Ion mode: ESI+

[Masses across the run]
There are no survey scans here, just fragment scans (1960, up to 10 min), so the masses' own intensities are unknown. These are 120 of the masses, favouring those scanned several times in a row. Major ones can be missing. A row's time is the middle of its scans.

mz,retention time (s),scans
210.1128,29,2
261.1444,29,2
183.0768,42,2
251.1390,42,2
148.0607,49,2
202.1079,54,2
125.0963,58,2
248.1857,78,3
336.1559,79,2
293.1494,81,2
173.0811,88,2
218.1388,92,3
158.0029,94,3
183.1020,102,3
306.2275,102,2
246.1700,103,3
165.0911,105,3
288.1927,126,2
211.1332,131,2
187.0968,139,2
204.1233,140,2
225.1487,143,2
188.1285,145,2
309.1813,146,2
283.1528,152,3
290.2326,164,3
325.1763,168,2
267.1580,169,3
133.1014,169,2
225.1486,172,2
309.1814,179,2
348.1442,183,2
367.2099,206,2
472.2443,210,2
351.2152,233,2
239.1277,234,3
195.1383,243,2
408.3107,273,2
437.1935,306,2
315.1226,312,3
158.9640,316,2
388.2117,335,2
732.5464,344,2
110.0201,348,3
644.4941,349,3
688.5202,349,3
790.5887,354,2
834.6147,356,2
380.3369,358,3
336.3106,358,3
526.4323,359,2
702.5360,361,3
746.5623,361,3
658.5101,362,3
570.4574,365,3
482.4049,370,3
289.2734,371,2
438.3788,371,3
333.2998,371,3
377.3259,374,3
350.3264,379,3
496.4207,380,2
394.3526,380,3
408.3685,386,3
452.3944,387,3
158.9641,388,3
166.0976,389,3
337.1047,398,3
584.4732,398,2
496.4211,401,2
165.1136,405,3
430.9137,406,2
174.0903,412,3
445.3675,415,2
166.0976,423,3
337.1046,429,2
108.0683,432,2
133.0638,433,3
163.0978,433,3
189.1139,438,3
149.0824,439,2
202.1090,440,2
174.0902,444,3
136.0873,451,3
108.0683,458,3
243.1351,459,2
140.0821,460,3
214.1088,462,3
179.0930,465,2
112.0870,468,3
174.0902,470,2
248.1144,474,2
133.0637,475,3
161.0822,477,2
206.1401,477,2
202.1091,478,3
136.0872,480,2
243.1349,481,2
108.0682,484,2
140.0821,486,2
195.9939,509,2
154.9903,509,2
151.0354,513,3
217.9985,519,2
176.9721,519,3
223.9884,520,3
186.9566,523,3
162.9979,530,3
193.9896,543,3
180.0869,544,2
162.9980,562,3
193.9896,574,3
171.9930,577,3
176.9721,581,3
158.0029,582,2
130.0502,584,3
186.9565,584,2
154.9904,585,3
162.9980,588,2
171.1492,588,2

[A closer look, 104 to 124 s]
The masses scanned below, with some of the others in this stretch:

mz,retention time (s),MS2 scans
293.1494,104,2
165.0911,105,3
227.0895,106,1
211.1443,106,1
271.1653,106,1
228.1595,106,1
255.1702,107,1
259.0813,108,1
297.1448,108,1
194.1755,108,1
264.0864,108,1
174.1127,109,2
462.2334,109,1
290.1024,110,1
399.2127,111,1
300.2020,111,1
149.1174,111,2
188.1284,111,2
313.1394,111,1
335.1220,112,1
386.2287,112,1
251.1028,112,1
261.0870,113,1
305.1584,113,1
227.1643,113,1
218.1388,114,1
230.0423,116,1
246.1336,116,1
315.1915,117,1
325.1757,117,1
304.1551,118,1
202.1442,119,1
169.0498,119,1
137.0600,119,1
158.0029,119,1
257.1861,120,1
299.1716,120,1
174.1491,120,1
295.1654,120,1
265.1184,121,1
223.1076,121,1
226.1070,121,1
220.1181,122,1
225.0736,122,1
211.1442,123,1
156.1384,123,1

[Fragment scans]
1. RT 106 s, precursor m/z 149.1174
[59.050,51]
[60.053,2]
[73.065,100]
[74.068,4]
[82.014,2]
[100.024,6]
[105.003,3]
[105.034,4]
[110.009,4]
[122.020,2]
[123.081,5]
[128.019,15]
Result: Ion C7H17O3+, likely [M+H]+ of C7H16O3; structure open. Likely class: Organooxygen compounds.
Peak assignments: 59.050 = C3H7O+ loss of C4H10O2 | 73.065 = C4H9O+ loss of C3H8O2

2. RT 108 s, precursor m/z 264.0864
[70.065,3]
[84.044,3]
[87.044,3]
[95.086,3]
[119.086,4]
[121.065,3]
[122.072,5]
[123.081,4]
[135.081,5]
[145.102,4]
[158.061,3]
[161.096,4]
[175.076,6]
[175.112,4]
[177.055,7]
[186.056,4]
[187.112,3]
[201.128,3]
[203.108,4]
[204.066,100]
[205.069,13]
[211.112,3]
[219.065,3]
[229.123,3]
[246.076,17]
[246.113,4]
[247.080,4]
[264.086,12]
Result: Best ion formula, uncertain: C13H14NO5+.
Peak assignments: 123.081 = C8H11O+ | 135.081 = C9H11O+ | 145.102 = C11H13+ | 175.076 = C11H11O2+ loss of C2H3NO3 | 177.055 = C10H9O3+ loss of C3H5NO2 | 204.066 = C11H10NO3+ loss of C2H4O2 | 246.076 = C13H12NO4+ loss of H2O | 264.086 = C13H14NO5+ (precursor)

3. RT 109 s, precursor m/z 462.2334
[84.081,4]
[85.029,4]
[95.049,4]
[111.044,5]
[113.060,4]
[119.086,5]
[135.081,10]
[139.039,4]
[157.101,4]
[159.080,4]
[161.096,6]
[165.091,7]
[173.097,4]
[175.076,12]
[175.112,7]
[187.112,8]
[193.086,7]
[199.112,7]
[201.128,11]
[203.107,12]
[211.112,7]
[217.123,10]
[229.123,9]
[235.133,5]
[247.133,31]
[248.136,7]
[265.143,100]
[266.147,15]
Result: Ion C21H36NO10+, likely [M+NH4]+ of C21H32O10; structure open. Likely class: Prenol lipids.
Peak assignments: 95.049 = C6H7O+ | 111.044 = C6H7O2+ | 113.060 = C6H9O2+ | 119.086 = C9H11+ | 135.081 = C9H11O+ | 157.101 = C12H13+ | 161.096 = C11H13O+ | 165.091 = C10H13O2+ | 173.097 = C12H13O+ | 175.076 = C11H11O2+ | 175.112 = C12H15O+ | 187.112 = C13H15O+ | 193.086 = C11H13O3+ | 199.112 = C14H15O+ | 201.128 = C14H17O+ | 203.107 = C13H15O2+ | 211.112 = C15H15O+ | 217.123 = C14H17O2+ | 229.123 = C15H17O2+ | 235.133 = C14H19O3+ | 247.133 = C15H19O3+ | 265.143 = C15H21O4+
Chance of each structure for C21H32O10 [M+NH4]+: dihydrophaseic acid 4-O-glucoside, CC(C=CC1(O)C2(C)COC1(C)CC(OC1OC(CO)C(O)C(O)C1O)C2)=CC(=O)O: 42% | CC1C2(OC3OC(CO)C(O)C(O)C3O)CC34CC(=O)OC3(CC(O)C4C)C1(C)CO2: 11% | not listed: 47%

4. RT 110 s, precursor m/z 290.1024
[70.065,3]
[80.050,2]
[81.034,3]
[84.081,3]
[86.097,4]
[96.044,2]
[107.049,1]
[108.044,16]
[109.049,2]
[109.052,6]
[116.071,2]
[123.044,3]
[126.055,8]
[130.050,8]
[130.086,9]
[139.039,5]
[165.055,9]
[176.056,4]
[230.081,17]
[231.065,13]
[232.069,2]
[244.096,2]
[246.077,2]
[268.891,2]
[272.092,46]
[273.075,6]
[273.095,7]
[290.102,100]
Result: Composition C15H16NO5+; not identified further.
Peak assignments: 70.065 = C4H8N+ | 80.050 = C5H6N+ | 81.034 = C5H5O+ | 84.081 = C5H10N+ | 96.044 = C5H6NO+ | 108.044 = C6H6NO+ | 109.052 = C6H7NO+• | 116.071 = C5H10NO2+ | 123.044 = C7H7O2+ | 126.055 = C6H8NO2+ | 130.050 = C5H8NO3+ | 139.039 = C7H7O3+ | 165.055 = C9H9O3+ | 176.056 = C6H10NO5+ | 230.081 = C13H12NO3+ loss of C2H4O2 | 231.065 = C13H11O4+ loss of C2H5NO | 272.092 = C15H14NO4+ loss of H2O | 273.075 = C15H13O5+ loss of NH3 | 290.102 = C15H16NO5+ (precursor)

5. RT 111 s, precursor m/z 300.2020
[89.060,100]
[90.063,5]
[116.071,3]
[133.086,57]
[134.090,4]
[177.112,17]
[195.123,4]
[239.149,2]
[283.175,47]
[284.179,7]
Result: Hexaethylene glycol, OCCOCCOCCOCCOCCOCCO; C12H26O7, [M+NH4]+. No standard was run. Likely class: Organooxygen compounds.
Peak assignments: 89.060 = C4H9O2+ (piece *CCOCCO) | 133.086 = C6H13O3+ (piece *CCOCCOCCO) | 283.175 = C12H27O7+ loss of NH3
Chance of each structure for C12H26O7 [M+NH4]+: Hexaethylene glycol, OCCOCCOCCOCCOCCOCCO: 94% | not listed: 6%

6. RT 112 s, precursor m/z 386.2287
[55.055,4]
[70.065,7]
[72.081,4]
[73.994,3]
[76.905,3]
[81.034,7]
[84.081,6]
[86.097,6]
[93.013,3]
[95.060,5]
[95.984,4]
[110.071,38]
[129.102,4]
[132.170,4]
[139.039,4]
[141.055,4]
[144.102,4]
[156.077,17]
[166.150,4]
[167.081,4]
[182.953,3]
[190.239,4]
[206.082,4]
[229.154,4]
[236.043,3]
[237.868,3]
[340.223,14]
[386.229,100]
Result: Best ion formula, uncertain: C18H32N3O6+.
Peak assignments: 55.055 = C4H7+ | 70.065 = C4H8N+ | 72.081 = C4H10N+ | 81.034 = C5H5O+ | 84.081 = C5H10N+ | 86.097 = C5H12N+ | 95.060 = C5H7N2+ | 110.071 = C5H8N3+ | 129.102 = C6H13N2O+ | 139.039 = C7H7O3+ | 141.055 = C7H9O3+ | 144.102 = C7H14NO2+ | 156.077 = C6H10N3O2+ | 167.081 = C8H11N2O2+ | 206.082 = C11H12NO3+ | 229.154 = C11H21N2O3+ | 340.223 = C17H30N3O4+ loss of CH2O2 | 386.229 = C18H32N3O6+ (precursor)

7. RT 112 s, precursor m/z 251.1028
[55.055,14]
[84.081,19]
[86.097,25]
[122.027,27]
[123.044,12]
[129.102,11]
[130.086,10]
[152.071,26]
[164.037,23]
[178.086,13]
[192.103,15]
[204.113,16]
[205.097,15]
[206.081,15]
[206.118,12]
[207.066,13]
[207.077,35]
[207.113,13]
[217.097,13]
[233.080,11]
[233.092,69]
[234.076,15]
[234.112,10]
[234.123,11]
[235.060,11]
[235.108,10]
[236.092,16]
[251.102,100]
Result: Composition C12H15N2O4+; not identified further.
Peak assignments: 55.055 = C4H7+ | 84.081 = C5H10N+ | 123.044 = C7H7O2+ | 130.086 = C6H12NO2+ | 152.071 = C8H10NO2+ loss of C4H5NO2 | 178.086 = C10H12NO2+ loss of C2H3NO2 | 192.103 = C11H14NO2+ loss of CHNO2 | 205.097 = C11H13N2O2+ loss of CH2O2 | 206.081 = C11H12NO3+ loss of CH3NO | 207.066 = C11H11O4+ loss of CH4N2 | 207.077 = C10H11N2O3+ loss of C2H4O | 207.113 = C11H15N2O2+ loss of CO2 | 233.092 = C12H13N2O3+ loss of H2O | 234.076 = C12H12NO4+ loss of NH3 | 251.102 = C12H15N2O4+ (precursor)
Chance of each structure for C12H14N2O4 [M+H]+: CC1NC(=O)C(Cc2ccc(O)c(O)c2)NC1=O (in silico): 5% | Cyclo-(D-seryl-tyrosyl), O=C1NC(Cc2ccc(O)cc2)C(=O)NC1CO: 5% | not listed: 90%

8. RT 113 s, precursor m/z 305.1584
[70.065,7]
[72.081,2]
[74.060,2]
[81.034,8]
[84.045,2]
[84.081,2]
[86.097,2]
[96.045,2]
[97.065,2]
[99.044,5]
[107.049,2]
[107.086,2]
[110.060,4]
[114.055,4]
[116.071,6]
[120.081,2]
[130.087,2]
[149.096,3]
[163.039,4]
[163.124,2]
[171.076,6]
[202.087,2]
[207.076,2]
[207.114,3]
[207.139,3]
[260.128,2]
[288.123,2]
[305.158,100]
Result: Elutes with scan 5, and the two masses fit one molecule, C12H26O7, as [M+NH4]+ there and [M+Na]+ here. Going by this scan only: Low-mass fragments fit 171.076 C7H11N2O3+, 163.124 C10H15N2+, 149.096 C10H13O+, 130.087 C6H12NO2+, 120.081 C8H10N+, 116.071 C5H10NO2+, 114.055 C5H8NO2+, 110.060 C6H8NO+, 107.086 C8H11+, 107.049 C7H7O+, 99.044 C5H7O2+, 97.065 C6H9O+, 96.045 C5H6NO+, 86.097 C5H12N+, 84.081 C5H10N+, 84.045 C4H6NO+, 81.034 C5H5O+, 74.060 C3H8NO+, 72.081 C4H10N+, 70.065 C4H8N+. Possible markers: 120.081 (phenylalanine immonium), 86.097 (leucine or isoleucine immonium), 84.081 (lysine or pipecolate immonium). No formula scored well. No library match.

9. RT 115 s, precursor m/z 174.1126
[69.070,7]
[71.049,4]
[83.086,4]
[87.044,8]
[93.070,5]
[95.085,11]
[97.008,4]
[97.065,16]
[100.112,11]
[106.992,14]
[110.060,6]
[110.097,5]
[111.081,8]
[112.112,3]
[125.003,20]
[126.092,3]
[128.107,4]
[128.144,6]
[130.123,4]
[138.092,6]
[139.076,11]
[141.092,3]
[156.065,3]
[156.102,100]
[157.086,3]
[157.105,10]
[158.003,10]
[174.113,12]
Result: Composition C8H16NO3+; not identified further.
Peak assignments: 69.070 = C5H9+ | 71.049 = C4H7O+ | 87.044 = C4H7O2+ loss of C4H9NO | 93.070 = C7H9+ | 95.085 = C7H11+ loss of CH5NO3 | 97.065 = C6H9O+ loss of C2H7NO2 | 100.112 = C6H14N+ loss of C2H2O3 | 110.060 = C6H8NO+ | 110.097 = C7H12N+ loss of CH2O2 + H2O | 111.081 = C7H11O+ loss of CH5NO2 | 128.107 = C7H14NO+ loss of CH2O2 | 130.123 = C7H16NO+ loss of CO2 | 138.092 = C8H12NO+ loss of 2 H2O | 139.076 = C8H11O2+ loss of H2O + NH3 | 156.102 = C8H14NO2+ loss of H2O | 174.113 = C8H16NO3+ (precursor)

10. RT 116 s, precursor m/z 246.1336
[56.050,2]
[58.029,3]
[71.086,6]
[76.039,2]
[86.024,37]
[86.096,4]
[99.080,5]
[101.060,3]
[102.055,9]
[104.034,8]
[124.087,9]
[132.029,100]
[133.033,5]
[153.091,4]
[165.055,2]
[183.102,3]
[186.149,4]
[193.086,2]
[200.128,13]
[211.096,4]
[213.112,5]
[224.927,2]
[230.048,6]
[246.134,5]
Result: Ion C11H20NO5+, likely [M+H]+ of C11H19NO5; structure open. Likely class: Carboxylic acids and derivatives.
Peak assignments: 71.086 = C5H11+ | 86.024 = C3H4NO2+ | 86.096 = C5H12N+ | 99.080 = C6H11O+ | 102.055 = C4H8NO2+ | 104.034 = C3H6NO3+ | 132.029 = C4H6NO4+ | 200.128 = C10H18NO3+ loss of CH2O2 | 246.134 = C11H20NO5+ (precursor)
Chance of each structure for C11H19NO5 [M+H]+: CCCCCC(=O)CC(NCC(=O)O)C(=O)O (in silico): 21% | not listed: 79%

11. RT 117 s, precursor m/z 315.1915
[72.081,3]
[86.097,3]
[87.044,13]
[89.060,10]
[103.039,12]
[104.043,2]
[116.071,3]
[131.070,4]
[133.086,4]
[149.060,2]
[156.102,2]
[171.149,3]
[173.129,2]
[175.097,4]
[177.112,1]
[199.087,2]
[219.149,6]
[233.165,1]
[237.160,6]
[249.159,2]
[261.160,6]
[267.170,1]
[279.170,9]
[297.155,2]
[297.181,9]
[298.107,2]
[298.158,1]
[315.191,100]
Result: Ion C15H27N2O5+, likely [M+H]+ of C15H26N2O5; structure open.
Peak assignments: 72.081 = C4H10N+ | 86.097 = C5H12N+ | 87.044 = C4H7O2+ | 89.060 = C4H9O2+ | 103.039 = C4H7O3+ | 116.071 = C5H10NO2+ | 131.070 = C6H11O3+ | 133.086 = C6H13O3+ | 149.060 = C9H9O2+ | 156.102 = C8H14NO2+ | 171.149 = C9H19N2O+ | 173.129 = C8H17N2O2+ | 175.097 = C8H15O4+ | 177.112 = C8H17O4+ | 199.087 = C12H11N2O+ | 219.149 = C13H19N2O+ | 233.165 = C14H21N2O+ | 237.160 = C13H21N2O2+ loss of C2H6O3 | 249.159 = C14H21N2O2+ | 261.160 = C15H21N2O2+ loss of 3 H2O | 267.170 = C14H23N2O3+ loss of CH4O2 | 279.170 = C15H23N2O3+ loss of 2 H2O | 297.181 = C15H25N2O4+ loss of H2O | 315.191 = C15H27N2O5+ (precursor)

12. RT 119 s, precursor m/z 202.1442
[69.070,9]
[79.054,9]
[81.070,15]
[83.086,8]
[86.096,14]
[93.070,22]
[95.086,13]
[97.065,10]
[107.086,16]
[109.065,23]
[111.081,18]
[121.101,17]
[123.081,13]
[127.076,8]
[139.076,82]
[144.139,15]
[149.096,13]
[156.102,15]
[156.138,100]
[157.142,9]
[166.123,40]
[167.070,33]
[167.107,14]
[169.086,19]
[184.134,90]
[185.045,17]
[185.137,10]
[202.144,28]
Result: Ion C10H20NO3+, likely [M+H]+ of C10H19NO3; structure open.
Peak assignments: 69.070 = C5H9+ | 79.054 = C6H7+ | 81.070 = C6H9+ | 83.086 = C6H11+ | 86.096 = C5H12N+ | 93.070 = C7H9+ | 95.086 = C7H11+ | 97.065 = C6H9O+ | 107.086 = C8H11+ | 109.065 = C7H9O+ | 111.081 = C7H11O+ loss of C3H9NO2 | 121.101 = C9H13+ | 123.081 = C8H11O+ | 127.076 = C7H11O2+ loss of C3H9NO | 139.076 = C8H11O2+ | 144.139 = C8H18NO+ loss of C2H2O2 | 149.096 = C10H13O+ loss of 2 H2O + NH3 | 156.102 = C8H14NO2+ loss of C2H6O | 156.138 = C9H18NO+ loss of CH2O2 | 166.123 = C10H16NO+ loss of 2 H2O | 167.107 = C10H15O2+ loss of H2O + NH3 | 184.134 = C10H18NO2+ loss of H2O | 202.144 = C10H20NO3+ (precursor)

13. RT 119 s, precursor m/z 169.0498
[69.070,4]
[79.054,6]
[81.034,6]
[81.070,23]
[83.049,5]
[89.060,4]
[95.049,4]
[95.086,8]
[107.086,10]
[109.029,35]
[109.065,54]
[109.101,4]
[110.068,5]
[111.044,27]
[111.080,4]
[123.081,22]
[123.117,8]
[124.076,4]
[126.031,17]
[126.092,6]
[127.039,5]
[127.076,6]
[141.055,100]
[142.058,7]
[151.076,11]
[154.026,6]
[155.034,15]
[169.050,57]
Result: Ion C8H9O4+, likely [M+H]+ of C8H8O4; structure open.
Peak assignments: 79.054 = C6H7+ loss of C2H2O4 | 81.034 = C5H5O+ loss of C3H4O3 | 81.070 = C6H9+ loss of C2O4 | 83.049 = C5H7O+ loss of C3H2O3 | 95.049 = C6H7O+ loss of C2H2O3 | 109.029 = C6H5O2+ loss of C2H4O2 | 111.044 = C6H7O2+ loss of C2H2O2 | 126.031 = C6H6O3+• | 127.039 = C6H7O3+ loss of C2H2O | 141.055 = C7H9O3+ loss of CO | 155.034 = C7H7O4+ loss of CH2 | 169.050 = C8H9O4+ (precursor)
Chance of each structure for C8H8O4 [M+H]+: 2,6-Dimethoxyquinone, COC1=CC(=O)C=C(OC)C1=O: 18% | 2,5-Dimethoxy-1,4-benzoquinone, COC1=CC(=O)C(OC)=CC1=O: 14% | 4,5-dimethoxycyclohexa-3,5-diene-1,2-dione, COC1=CC(=O)C(=O)C=C1OC: 5% | 3,5-dimethoxycyclohexa-3,5-diene-1,2-dione, COC1=CC(=O)C(=O)C(OC)=C1: 4% | not listed: 59%

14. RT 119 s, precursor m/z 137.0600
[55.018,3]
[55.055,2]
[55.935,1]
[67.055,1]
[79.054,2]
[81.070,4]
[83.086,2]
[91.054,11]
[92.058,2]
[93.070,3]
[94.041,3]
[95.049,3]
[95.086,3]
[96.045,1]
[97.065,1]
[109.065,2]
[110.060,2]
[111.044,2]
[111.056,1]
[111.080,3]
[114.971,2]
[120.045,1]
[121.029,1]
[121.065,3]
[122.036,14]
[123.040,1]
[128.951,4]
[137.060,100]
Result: Composition C8H9O2+; not identified further.
Peak assignments: 55.018 = C3H3O+ loss of C5H6O | 55.055 = C4H7+ loss of C4H2O2 | 67.055 = C5H7+ loss of C3H2O2 | 79.054 = C6H7+ loss of C2H2O2 | 81.070 = C6H9+ loss of C2O2 | 91.054 = C7H7+ loss of CH2O2 | 93.070 = C7H9+ loss of CO2 | 94.041 = C6H6O+• | 95.049 = C6H7O+ loss of C2H2O | 109.065 = C7H9O+ loss of CO | 111.044 = C6H7O2+ loss of C2H2 | 121.029 = C7H5O2+ loss of CH4 | 122.036 = C7H6O2+• | 137.060 = C8H9O2+ (precursor)

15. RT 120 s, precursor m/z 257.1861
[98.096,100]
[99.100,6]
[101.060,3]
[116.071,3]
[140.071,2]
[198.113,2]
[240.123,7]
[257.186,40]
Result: Ion C13H25N2O3+, likely [M+H]+ of C13H24N2O3; structure open. Likely class: Carboxylic acids and derivatives.
Peak assignments: 98.096 = C6H12N+ | 257.186 = C13H25N2O3+ (precursor)

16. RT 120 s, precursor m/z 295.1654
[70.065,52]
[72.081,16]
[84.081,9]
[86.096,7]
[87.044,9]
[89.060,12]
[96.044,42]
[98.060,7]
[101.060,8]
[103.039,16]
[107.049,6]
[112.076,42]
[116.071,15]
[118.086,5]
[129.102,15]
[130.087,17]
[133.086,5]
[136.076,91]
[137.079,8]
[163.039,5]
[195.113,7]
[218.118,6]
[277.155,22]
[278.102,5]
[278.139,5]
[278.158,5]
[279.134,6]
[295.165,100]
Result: Ion C15H23N2O4+, likely [M+H]+ of C15H22N2O4; structure open. Likely class: Carboxylic acids and derivatives.
Peak assignments: 70.065 = C4H8N+ | 72.081 = C4H10N+ | 84.081 = C5H10N+ | 86.096 = C5H12N+ | 87.044 = C4H7O2+ | 96.044 = C5H6NO+ | 98.060 = C5H8NO+ | 101.060 = C5H9O2+ | 103.039 = C4H7O3+ | 107.049 = C7H7O+ | 112.076 = C6H10NO+ | 116.071 = C5H10NO2+ | 118.086 = C5H12NO2+ | 129.102 = C6H13N2O+ | 130.087 = C6H12NO2+ | 136.076 = C8H10NO+ | 163.039 = C9H7O3+ | 195.113 = C10H15N2O2+ | 218.118 = C13H16NO2+ loss of C2H7NO2 | 277.155 = C15H21N2O3+ loss of H2O | 278.139 = C15H20NO4+ loss of NH3 | 279.134 = C14H19N2O4+ loss of CH4 | 295.165 = C15H23N2O4+ (precursor)
Chance of each structure for C15H22N2O4 [M+H]+: 2-(6-aminohexanoylamino)-3-(4-hydroxyphenyl)propanoic acid, NCCCCCC(=O)NC(Cc1ccc(O)cc1)C(=O)O: 21% | not listed: 79%

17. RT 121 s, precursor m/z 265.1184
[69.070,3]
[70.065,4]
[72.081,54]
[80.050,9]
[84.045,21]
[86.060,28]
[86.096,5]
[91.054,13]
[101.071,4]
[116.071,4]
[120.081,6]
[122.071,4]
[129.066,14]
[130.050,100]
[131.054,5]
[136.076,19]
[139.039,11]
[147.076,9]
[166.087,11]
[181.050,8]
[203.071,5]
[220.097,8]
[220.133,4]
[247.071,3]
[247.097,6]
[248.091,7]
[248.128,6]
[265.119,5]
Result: Phenylacetylglutamine, NC(=O)CCC(NC(=O)Cc1ccccc1)C(=O)O; C13H16N2O4, [M+H]+. No standard was run. Likely class: Carboxylic acids and derivatives.
Peak assignments: 72.081 = C4H10N+ | 80.050 = C5H6N+ | 84.045 = C4H6NO+ | 86.060 = C4H8NO+ | 86.096 = C5H12N+ | 91.054 = C7H7+ benzyl/tropylium | 116.071 = C5H10NO2+ | 120.081 = C8H10N+ | 129.066 = C5H9N2O2+ | 130.050 = C5H8NO3+ (piece *C(CCC(N)=O)C(=O)O) | 136.076 = C8H10NO+ (piece *NC(=O)Cc1ccccc1) | 139.039 = C7H7O3+ | 147.076 = C5H11N2O3+ (piece *NC(CCC(N)=O)C(=O)O) | 166.087 = C9H12NO2+ loss of C4H5NO2 | 181.050 = C9H9O4+ loss of C4H8N2 | 203.071 = C12H11O3+ loss of CH6N2O | 220.097 = C12H14NO3+ loss of CH3NO | 265.119 = C13H17N2O4+ (precursor)
Chance of each structure for C13H16N2O4 [M+H]+: Phenylacetylglutamine, NC(=O)CCC(NC(=O)Cc1ccccc1)C(=O)O: 92% | not listed: 8%

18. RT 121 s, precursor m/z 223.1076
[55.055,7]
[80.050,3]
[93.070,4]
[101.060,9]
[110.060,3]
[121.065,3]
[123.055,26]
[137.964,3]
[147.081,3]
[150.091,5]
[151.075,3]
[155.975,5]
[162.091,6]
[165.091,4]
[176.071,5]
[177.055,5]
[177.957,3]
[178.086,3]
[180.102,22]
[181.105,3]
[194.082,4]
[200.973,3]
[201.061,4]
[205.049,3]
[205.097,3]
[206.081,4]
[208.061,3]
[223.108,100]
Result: Composition C11H15N2O3+; not identified further.
Peak assignments: 55.055 = C4H7+ | 80.050 = C5H6N+ | 93.070 = C7H9+ | 101.060 = C5H9O2+ | 110.060 = C6H8NO+ | 121.065 = C8H9O+ | 123.055 = C6H7N2O+ | 147.081 = C10H11O+ loss of CH4N2O2 | 150.091 = C9H12NO+ loss of C2H3NO2 | 151.075 = C9H11O2+ loss of C2H4N2O | 162.091 = C10H12NO+ loss of CH3NO2 | 165.091 = C10H13O2+ loss of CH2N2O | 176.071 = C10H10NO2+ loss of CH5NO | 177.055 = C10H9O3+ loss of CH6N2 | 178.086 = C10H12NO2+ loss of CH3NO | 180.102 = C10H14NO2+ loss of HNCO | 194.082 = C10H12NO3+ loss of CH3N | 205.097 = C11H13N2O2+ loss of H2O | 206.081 = C11H12NO3+ loss of NH3 | 223.108 = C11H15N2O3+ (precursor)

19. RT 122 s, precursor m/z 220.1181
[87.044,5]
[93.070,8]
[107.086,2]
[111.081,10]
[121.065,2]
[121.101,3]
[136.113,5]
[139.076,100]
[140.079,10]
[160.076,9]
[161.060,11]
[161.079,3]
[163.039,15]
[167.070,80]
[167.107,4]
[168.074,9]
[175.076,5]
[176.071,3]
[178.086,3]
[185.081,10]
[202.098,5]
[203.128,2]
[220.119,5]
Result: Ion C9H18NO5+, likely [M+NH4]+ of C9H14O5; structure open.
Peak assignments: 87.044 = C4H7O2+ | 93.070 = C7H9+ | 111.081 = C7H11O+ | 139.076 = C8H11O2+ | 167.070 = C9H11O3+ loss of 2 H2O + NH3 | 185.081 = C9H13O4+ loss of H2O + NH3 | 220.119 = C9H18NO5+ (precursor)
Chance of each structure for C9H14O5 [M+NH4]+: 4-oxononanedioic acid, O=C(O)CCCCC(=O)CCC(=O)O: 10% | 5-oxononanedioic acid, O=C(O)CCCC(=O)CCCC(=O)O: 5% | not listed: 85%

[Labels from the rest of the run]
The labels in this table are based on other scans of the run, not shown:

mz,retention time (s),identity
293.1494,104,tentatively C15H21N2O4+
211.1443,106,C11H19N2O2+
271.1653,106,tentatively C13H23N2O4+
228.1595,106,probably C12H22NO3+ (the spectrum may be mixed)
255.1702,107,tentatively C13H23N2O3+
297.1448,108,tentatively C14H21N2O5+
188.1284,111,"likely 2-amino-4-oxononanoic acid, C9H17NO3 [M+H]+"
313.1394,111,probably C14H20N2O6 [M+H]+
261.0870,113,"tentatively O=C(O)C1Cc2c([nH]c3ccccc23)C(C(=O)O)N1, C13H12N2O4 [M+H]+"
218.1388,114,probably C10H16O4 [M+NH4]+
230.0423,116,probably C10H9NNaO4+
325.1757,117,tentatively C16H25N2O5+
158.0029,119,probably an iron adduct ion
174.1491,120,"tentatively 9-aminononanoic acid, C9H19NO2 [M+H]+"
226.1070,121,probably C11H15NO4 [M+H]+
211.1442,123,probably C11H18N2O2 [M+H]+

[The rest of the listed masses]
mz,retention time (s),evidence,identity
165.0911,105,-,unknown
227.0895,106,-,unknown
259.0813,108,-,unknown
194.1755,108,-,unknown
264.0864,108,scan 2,tentatively C13H14NO5+
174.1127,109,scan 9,C8H16NO3+
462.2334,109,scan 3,probably C21H32O10 [M+NH4]+
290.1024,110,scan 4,C15H16NO5+
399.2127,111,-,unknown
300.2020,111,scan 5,"Hexaethylene glycol, C12H26O7 [M+NH4]+, usually a lab contaminant"
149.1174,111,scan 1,probably C7H16O3 [M+H]+
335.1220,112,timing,probably [M+Na]+ of the molecule that gives 313.1394 (C14H20N2O6)
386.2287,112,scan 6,tentatively C18H32N3O6+
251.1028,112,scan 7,C12H15N2O4+
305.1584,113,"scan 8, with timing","probably [M+Na]+ of the molecule that gives 300.2020 (Hexaethylene glycol), usually a lab contaminant"
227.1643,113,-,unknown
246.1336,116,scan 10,probably C11H19NO5 [M+H]+
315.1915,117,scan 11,probably C15H26N2O5 [M+H]+
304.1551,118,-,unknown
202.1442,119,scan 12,probably C10H19NO3 [M+H]+
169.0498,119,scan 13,probably C8H8O4 [M+H]+
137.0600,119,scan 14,C8H9O2+
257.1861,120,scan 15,probably C13H24N2O3 [M+H]+
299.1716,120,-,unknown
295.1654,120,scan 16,probably C15H22N2O4 [M+H]+
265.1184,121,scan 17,"Phenylacetylglutamine, C13H16N2O4 [M+H]+"
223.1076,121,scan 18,C11H15N2O3+
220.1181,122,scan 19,probably C9H14O5 [M+NH4]+
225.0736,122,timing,probably [M+Na]+ of the molecule that gives 220.1181 (C9H14O5)
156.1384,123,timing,probably [M+H-H2O]+ of the molecule that gives 174.1491 (tentatively 9-aminononanoic acid)

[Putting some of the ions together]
- At 111 s, 2 masses probably come from one molecule, Hexaethylene glycol (C12H26O7), usually a lab contaminant: 300.2020 [M+NH4]+ and 305.1584 [M+Na]+.
- At 111 s, 2 masses probably come from one molecule, C14H20N2O6: 313.1394 [M+H]+ and 335.1220 [M+Na]+.
- At 120 s, 2 masses probably come from one molecule, tentatively 9-aminononanoic acid (C9H19NO2): 174.1491 [M+H]+ and 156.1384 [M+H-H2O]+.
- At 122 s, 2 masses probably come from one molecule, C9H14O5: 220.1181 [M+NH4]+ and 225.0736 [M+Na]+.